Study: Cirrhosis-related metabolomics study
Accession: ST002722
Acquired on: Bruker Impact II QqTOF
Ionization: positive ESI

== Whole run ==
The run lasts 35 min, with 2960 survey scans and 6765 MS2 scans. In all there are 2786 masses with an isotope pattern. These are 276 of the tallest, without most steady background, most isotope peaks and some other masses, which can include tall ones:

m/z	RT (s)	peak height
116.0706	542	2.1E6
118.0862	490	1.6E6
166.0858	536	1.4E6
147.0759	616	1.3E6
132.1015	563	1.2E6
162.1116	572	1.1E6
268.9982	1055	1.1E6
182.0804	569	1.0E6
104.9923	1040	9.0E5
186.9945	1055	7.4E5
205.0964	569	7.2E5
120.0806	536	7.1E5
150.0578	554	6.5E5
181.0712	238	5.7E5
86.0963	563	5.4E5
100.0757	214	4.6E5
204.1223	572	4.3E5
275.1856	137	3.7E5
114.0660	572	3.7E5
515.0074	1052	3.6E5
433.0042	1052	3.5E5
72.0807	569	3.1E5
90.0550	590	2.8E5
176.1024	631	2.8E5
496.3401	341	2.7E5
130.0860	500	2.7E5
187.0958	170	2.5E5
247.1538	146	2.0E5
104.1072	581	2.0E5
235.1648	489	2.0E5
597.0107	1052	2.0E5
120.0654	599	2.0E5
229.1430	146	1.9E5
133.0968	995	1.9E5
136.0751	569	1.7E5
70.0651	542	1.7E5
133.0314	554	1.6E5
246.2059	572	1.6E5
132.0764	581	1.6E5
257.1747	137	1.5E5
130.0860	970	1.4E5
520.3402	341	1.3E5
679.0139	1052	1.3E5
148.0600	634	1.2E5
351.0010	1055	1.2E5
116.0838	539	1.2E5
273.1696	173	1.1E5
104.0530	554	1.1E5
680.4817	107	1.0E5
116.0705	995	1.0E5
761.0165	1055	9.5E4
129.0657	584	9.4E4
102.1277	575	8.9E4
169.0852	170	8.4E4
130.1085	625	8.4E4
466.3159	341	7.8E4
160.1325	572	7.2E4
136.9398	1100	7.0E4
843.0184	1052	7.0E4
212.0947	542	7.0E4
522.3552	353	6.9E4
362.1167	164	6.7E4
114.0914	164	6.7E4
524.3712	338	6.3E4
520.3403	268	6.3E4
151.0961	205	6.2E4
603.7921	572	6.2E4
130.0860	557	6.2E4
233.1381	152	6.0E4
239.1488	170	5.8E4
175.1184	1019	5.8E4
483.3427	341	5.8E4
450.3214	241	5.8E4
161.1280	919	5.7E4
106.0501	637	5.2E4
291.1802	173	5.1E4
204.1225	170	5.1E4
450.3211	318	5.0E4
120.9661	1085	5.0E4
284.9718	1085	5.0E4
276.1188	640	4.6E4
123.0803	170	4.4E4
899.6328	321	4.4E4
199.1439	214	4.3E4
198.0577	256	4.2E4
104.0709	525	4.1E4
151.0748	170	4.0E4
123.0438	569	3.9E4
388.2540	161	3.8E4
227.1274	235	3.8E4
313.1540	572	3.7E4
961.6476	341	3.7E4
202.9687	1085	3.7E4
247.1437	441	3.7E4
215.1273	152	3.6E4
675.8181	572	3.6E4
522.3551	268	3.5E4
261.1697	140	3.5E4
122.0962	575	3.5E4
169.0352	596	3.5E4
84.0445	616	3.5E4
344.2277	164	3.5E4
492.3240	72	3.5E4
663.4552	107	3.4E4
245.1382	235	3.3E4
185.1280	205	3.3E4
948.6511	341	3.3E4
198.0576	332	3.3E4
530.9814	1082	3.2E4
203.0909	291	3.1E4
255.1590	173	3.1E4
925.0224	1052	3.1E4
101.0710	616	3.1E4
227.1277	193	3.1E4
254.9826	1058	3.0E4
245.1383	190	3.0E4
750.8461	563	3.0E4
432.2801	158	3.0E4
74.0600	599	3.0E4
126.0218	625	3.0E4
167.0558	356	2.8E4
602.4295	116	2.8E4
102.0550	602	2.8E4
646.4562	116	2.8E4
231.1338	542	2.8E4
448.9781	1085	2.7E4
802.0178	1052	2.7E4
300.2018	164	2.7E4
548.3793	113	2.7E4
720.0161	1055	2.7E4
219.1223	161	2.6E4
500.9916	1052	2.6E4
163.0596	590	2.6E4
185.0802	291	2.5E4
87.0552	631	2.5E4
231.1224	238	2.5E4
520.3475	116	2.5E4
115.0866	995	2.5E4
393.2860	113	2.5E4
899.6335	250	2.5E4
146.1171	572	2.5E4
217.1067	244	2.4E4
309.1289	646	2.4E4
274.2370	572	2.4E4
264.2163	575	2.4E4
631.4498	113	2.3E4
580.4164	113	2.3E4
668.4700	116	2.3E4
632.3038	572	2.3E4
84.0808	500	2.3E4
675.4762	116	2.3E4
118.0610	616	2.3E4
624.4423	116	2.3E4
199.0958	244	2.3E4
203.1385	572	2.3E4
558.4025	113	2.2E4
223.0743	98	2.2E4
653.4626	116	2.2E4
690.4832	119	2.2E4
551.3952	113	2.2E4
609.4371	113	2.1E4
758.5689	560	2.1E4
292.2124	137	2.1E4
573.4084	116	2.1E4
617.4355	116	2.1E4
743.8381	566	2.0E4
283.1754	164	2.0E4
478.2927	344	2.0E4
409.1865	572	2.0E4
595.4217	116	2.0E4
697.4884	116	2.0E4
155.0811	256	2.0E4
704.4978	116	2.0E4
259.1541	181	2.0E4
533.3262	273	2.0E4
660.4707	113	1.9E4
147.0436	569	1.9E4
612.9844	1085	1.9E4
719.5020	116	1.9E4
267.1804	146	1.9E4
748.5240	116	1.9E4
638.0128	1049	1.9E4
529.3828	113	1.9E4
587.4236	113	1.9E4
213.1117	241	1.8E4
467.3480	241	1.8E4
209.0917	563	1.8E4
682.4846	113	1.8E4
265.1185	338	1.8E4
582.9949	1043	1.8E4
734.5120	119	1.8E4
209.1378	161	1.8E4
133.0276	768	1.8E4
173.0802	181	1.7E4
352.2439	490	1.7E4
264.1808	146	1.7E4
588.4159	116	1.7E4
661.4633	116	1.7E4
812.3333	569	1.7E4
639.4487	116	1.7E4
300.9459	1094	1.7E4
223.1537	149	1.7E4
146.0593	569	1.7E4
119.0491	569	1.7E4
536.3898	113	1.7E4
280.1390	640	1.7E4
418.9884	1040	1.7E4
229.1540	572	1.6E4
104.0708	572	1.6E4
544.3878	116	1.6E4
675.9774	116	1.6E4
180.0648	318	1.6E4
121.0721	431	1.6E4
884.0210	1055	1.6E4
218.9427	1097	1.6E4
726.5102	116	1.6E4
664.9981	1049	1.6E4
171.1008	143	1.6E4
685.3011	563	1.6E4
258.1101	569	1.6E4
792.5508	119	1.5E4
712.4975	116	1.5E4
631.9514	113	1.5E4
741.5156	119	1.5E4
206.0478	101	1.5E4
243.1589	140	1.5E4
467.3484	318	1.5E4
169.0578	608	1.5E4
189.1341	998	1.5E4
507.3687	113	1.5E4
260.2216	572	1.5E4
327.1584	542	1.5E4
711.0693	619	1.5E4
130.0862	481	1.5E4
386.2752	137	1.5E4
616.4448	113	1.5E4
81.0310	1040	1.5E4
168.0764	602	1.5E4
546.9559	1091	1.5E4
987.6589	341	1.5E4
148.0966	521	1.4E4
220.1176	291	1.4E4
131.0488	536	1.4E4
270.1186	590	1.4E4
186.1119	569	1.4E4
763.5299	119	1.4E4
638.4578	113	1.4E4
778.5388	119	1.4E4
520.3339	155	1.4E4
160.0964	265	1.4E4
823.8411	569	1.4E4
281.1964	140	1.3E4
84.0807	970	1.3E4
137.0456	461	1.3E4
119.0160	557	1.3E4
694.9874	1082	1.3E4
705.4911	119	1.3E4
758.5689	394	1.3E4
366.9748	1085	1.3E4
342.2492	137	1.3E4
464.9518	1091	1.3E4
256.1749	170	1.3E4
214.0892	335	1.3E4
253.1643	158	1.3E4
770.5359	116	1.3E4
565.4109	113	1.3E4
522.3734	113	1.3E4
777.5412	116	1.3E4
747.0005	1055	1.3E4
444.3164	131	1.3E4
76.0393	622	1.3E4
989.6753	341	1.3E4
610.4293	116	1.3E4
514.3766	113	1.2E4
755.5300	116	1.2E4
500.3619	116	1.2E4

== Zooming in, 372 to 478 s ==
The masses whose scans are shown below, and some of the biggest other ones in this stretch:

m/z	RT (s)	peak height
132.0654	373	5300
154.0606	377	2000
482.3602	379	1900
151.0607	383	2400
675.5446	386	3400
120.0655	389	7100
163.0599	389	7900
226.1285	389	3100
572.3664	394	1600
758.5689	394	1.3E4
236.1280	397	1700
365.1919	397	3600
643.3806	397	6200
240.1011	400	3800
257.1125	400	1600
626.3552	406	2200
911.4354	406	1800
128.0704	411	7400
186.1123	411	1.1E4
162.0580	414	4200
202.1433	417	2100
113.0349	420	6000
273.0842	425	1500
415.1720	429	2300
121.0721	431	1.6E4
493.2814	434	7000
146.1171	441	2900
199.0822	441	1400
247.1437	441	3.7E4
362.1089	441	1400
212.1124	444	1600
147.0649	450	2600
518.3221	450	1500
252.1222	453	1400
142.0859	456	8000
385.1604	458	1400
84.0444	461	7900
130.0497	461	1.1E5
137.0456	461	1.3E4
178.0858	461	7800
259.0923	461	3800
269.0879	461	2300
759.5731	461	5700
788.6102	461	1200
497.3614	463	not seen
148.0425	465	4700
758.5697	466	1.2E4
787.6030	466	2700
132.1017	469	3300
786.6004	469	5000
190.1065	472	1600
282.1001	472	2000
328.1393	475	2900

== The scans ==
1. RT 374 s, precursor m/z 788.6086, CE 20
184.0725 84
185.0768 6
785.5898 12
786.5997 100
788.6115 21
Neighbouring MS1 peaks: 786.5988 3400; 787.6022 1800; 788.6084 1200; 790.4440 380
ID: Best ion formula, uncertain: C44H87NO8P+.

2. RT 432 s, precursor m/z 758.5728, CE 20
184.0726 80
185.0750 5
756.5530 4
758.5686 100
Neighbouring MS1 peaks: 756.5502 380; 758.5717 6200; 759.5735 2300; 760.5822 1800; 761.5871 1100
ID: Lipid PC 34:2 (C42H80NO8P, [M+H]+); chains and positions are not fixed. Estimated probability 0.96.
Annotated peaks: 758.5686 C42H81NO8P+ (precursor) | 184.0726 C5H15NO4P+

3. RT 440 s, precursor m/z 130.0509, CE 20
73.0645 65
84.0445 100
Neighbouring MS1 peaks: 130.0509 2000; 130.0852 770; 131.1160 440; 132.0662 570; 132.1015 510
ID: Composition C5H8NO3+; not identified further. Estimated probability 0.99.
Annotated peaks: 84.0445 C4H6NO+ (loss of CH2O2)
Chance of each structure for C5H7NO3 [M+H]+: 4-hydroxy-2,3-dihydro-1H-pyrrole-2-carboxylic acid, O=C(O)C1CC(O)=CN1, p=0.05 | Pyroglutamic acid, O=C1CCC(C(=O)O)N1, p=0.05 | 1-formylazetidine-2-carboxylic acid, O=CN1CCC1C(=O)O, p=0.04 | something else, p=0.86

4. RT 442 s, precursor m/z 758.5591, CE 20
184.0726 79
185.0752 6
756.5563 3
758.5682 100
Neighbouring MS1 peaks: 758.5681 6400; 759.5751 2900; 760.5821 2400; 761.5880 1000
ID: Ion C42H81NO8P+, likely [M+H]+ of C42H80NO8P; structure open. A better scan would help confirm this. Estimated probability 0.76.
Annotated peaks: 758.5682 C42H81NO8P+ (precursor) | 184.0726 C5H15NO4P+

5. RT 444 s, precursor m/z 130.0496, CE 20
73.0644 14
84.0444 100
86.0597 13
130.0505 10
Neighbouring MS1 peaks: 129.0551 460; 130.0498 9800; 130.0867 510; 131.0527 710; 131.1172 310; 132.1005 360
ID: Composition C5H8NO3+; not identified further. Estimated probability 0.99.
Annotated peaks: 130.0505 C5H8NO3+ (precursor) | 86.0597 C4H8NO+ (loss of CO2) | 84.0444 C4H6NO+ (loss of CH2O2)
Chance of each structure for C5H7NO3 [M+H]+: 4-hydroxy-2,3-dihydro-1H-pyrrole-2-carboxylic acid, O=C(O)C1CC(O)=CN1, p=0.11 | Pyroglutamic acid, O=C1CCC(C(=O)O)N1, p=0.08 | 1-formylazetidine-2-carboxylic acid, O=CN1CCC1C(=O)O, p=0.04 | 2-amino-3-oxopent-4-enoic acid, C=CC(=O)C(N)C(=O)O, p=0.03 | something else, p=0.74

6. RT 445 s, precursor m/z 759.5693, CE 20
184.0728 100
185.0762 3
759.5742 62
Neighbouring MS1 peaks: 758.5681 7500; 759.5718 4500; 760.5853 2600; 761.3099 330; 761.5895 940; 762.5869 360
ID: Probably PC 34:2, C42H80NO8P, as [M+H]+. The selected precursor is its M+1 isotope peak. Estimated probability 0.87.

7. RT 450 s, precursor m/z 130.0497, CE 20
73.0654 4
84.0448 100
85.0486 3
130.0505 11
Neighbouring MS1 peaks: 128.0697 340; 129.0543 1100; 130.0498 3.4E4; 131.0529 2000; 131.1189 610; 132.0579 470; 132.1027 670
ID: Composition C5H8NO3+; not identified further. Estimated probability 0.99.
Annotated peaks: 130.0505 C5H8NO3+ (precursor) | 84.0448 C4H6NO+ (loss of CH2O2)
Chance of each structure for C5H7NO3 [M+H]+: 4-hydroxy-2,3-dihydro-1H-pyrrole-2-carboxylic acid, O=C(O)C1CC(O)=CN1, p=0.11 | Pyroglutamic acid, O=C1CCC(C(=O)O)N1, p=0.08 | 1-formylazetidine-2-carboxylic acid, O=CN1CCC1C(=O)O, p=0.04 | 2-amino-3-oxopent-4-enoic acid, C=CC(=O)C(N)C(=O)O, p=0.03 | something else, p=0.74

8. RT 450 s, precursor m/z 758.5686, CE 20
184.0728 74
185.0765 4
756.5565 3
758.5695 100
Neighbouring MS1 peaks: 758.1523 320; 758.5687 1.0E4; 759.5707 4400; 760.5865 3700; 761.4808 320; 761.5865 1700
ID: Ion C42H81NO8P+, likely [M+H]+ of C42H80NO8P; structure open. Estimated probability 0.91.
Annotated peaks: 758.5695 C42H81NO8P+ (precursor) | 184.0728 C5H15NO4P+

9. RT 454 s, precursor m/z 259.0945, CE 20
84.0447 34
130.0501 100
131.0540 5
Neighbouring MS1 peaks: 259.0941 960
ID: Composition C10H15N2O6+; not identified further. Estimated probability 1.00. Likely class: Carboxylic acids and derivatives.
Annotated peaks: 130.0501 C5H8NO3+ (loss of C5H7NO3) | 84.0447 C4H6NO+ (loss of C6H9NO5)

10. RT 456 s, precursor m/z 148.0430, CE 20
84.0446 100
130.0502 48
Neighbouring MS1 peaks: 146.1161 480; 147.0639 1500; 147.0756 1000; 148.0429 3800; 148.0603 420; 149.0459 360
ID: Ion C5H10NO2S+, likely [M+H]+ of C5H9NO2S; structure open. Estimated probability 0.76.
Annotated peaks: 84.0446 C4H6NO+ (loss of CH4OS)

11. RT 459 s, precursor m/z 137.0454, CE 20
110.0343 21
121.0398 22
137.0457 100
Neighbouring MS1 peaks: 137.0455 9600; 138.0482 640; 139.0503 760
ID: Composition C5H5N4O+; not identified further. A better scan would help confirm this.

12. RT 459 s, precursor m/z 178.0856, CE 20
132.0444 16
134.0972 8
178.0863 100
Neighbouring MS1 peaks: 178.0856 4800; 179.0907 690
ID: Ion C10H12NO2+, likely [M+H]+ of C10H11NO2; structure open. Estimated probability 0.90.
Annotated peaks: 178.0863 C10H12NO2+ (precursor) | 134.0972 C9H12N+ (loss of CO2) | 132.0444 C8H6NO+ (loss of C2H6O)

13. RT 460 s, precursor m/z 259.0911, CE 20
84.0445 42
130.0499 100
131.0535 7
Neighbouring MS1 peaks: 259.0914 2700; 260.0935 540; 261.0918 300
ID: Composition C10H15N2O6+; not identified further. Estimated probability 1.00.
Annotated peaks: 130.0499 C5H8NO3+ (loss of C5H7NO3) | 84.0445 C4H6NO+ (loss of C6H9NO5)

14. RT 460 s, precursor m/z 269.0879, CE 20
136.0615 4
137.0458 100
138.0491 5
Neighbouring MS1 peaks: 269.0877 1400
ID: [M+H]+ of C10H12N4O5: Inosine, O=c1nc[nH]c2c1ncn2C1OC(CO)C(O)C1O. Estimated probability 0.91. Likely class: Purine nucleosides.
Annotated peaks: 137.0458 C5H5N4O+ (piece *n1cnc2c(=O)nc[nH]c21)
Chance of each structure for C10H12N4O5 [M+H]+: Inosine, O=c1nc[nH]c2c1ncn2C1OC(CO)C(O)C1O, p=0.91 | something else, p=0.09

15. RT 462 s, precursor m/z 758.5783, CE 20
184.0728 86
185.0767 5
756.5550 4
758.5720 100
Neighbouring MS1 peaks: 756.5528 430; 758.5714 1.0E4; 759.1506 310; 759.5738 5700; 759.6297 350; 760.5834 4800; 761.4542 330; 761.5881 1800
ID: Lipid PC 34:2 (C42H80NO8P, [M+H]+); chains and positions are not fixed. Estimated probability 0.96.
Annotated peaks: 758.5720 C42H81NO8P+ (precursor) | 184.0728 C5H15NO4P+

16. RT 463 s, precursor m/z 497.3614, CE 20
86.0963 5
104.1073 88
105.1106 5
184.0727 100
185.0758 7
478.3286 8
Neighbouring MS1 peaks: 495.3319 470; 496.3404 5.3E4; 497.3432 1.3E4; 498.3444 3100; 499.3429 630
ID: Low-mass fragments fit 104.1073 C5H14NO+, 86.0963 C5H12N+. Often a marker: 104.1073 (choline); isomers are possible. No confident formula. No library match.

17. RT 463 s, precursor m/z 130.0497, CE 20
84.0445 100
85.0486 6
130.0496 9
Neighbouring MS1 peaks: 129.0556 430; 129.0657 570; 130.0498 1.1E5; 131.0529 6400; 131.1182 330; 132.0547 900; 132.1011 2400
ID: Ion C5H8NO3+, likely [M+H]+ of C5H7NO3; structure open. A better scan would help confirm this. Estimated probability 0.80.
Annotated peaks: 130.0496 C5H8NO3+ (precursor) | 84.0445 C4H6NO+ (loss of CH2O2)
Chance of each structure for C5H7NO3 [M+H]+: Pyroglutamic acid, O=C1CCC(C(=O)O)N1, p=0.20 | 4-hydroxy-2,3-dihydro-1H-pyrrole-2-carboxylic acid, O=C(O)C1CC(O)=CN1, p=0.06 | 3,4-dihydro-2H-1,4-oxazine-3-carboxylic acid, O=C(O)C1COC=CN1, p=0.05 | something else, p=0.69

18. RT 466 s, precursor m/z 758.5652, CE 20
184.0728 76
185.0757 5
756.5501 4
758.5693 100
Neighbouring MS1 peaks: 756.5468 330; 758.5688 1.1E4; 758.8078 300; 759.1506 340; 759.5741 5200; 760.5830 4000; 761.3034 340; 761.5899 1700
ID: Lipid PC 34:2 (C42H80NO8P, [M+H]+); chains and positions are not fixed. Estimated probability 0.97.
Annotated peaks: 758.5693 C42H81NO8P+ (precursor) | 184.0728 C5H15NO4P+

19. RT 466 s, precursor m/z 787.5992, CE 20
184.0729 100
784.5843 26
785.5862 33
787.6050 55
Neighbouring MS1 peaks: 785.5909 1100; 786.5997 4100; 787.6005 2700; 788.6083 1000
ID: Composition C44H85NO8P+; not identified further. The selected precursor is its M+1 isotope peak. Estimated probability 0.96.

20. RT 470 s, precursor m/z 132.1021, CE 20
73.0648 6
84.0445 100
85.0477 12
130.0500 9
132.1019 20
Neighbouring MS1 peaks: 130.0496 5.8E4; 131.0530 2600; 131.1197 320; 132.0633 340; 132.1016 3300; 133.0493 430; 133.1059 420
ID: Composition C6H14NO2+; not identified further. Estimated probability 0.93.
Annotated peaks: 132.1019 C6H14NO2+ (precursor) | 84.0445 C4H6NO+ | 73.0648 C4H9O+ (loss of C2H5NO)
Chance of each structure for C6H13NO2 [M+H]+: Leucine, CC(C)CC(N)C(=O)O, p=0.13 | Aminocaproic acid, NCCCCCC(=O)O, p=0.06 | Isoleucine, CCC(C)C(N)C(=O)O, p=0.05 | something else, p=0.76

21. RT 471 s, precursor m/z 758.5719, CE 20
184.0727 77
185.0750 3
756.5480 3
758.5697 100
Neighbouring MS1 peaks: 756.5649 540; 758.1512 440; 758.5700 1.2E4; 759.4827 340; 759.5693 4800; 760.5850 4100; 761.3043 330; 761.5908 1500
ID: Lipid PC 34:2 (C42H80NO8P, [M+H]+); chains and positions are not fixed. Estimated probability 0.97.
Annotated peaks: 758.5697 C42H81NO8P+ (precursor) | 184.0727 C5H15NO4P+

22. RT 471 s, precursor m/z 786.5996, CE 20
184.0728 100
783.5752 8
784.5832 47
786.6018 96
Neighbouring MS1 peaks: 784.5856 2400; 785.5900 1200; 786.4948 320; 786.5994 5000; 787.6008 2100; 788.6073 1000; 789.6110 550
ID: Composition C44H85NO8P+; not identified further. Estimated probability 1.00.
Annotated peaks: 786.6018 C44H85NO8P+ (precursor) | 184.0728 C5H15NO4P+

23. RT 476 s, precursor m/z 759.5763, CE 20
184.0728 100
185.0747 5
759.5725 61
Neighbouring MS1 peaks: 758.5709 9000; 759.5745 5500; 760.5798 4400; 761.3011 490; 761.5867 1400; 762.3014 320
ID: Probably PC 34:2, C42H80NO8P, as [M+H]+. The selected precursor is its M+1 isotope peak. Estimated probability 0.79.

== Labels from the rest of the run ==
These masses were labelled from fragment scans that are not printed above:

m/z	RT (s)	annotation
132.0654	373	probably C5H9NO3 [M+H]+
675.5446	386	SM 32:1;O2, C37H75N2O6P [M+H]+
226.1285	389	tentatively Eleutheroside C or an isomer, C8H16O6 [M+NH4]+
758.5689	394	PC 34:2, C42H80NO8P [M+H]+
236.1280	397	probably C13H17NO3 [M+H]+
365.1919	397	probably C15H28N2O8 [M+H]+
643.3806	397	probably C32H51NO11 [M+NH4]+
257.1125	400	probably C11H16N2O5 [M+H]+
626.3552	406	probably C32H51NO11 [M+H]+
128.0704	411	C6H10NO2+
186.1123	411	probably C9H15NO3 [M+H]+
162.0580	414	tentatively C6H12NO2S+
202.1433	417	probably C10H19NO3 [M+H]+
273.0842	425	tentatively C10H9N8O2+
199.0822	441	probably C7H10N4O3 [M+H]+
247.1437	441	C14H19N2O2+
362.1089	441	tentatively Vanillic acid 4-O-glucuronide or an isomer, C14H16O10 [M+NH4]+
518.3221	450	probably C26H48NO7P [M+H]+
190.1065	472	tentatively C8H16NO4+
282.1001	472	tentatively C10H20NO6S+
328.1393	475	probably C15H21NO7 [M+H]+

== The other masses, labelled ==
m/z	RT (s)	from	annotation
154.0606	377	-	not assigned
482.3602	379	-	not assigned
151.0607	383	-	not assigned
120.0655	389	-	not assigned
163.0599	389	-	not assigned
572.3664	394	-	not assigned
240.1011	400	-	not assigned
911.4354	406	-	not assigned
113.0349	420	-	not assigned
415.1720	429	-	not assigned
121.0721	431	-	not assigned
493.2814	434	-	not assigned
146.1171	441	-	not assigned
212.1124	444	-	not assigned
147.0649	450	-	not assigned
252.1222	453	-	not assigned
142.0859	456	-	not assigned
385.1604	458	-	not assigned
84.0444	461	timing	probably an in-source fragment of the molecule that gives 130.0497 (C5H7NO3)
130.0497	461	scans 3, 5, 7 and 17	probably C5H7NO3 [M+H]+
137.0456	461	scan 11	probably C5H5N4O+
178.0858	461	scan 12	probably C10H11NO2 [M+H]+
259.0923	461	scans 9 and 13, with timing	probably [2M+H]+ of the molecule that gives 130.0497 (C5H7NO3)
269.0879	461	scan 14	Inosine, C10H12N4O5 [M+H]+
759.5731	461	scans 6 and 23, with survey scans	probably an isotope peak of 758.5697
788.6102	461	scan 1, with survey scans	probably an isotope peak of 786.6004, and not the ion that its scan alone suggests
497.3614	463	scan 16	not assigned
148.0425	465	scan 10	probably C5H9NO2S [M+H]+
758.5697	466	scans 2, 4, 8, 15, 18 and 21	PC 34:2, C42H80NO8P [M+H]+
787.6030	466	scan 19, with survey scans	probably an isotope peak of 786.6004
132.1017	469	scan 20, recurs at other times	C6H14NO2+ (perhaps background, or a peak's tail)
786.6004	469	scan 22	C44H85NO8P+

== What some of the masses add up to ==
- At 461 s, 3 masses probably come from one molecule, C5H7NO3: 130.0497 [M+H]+, 259.0923 [2M+H]+ and 84.0444 fragment.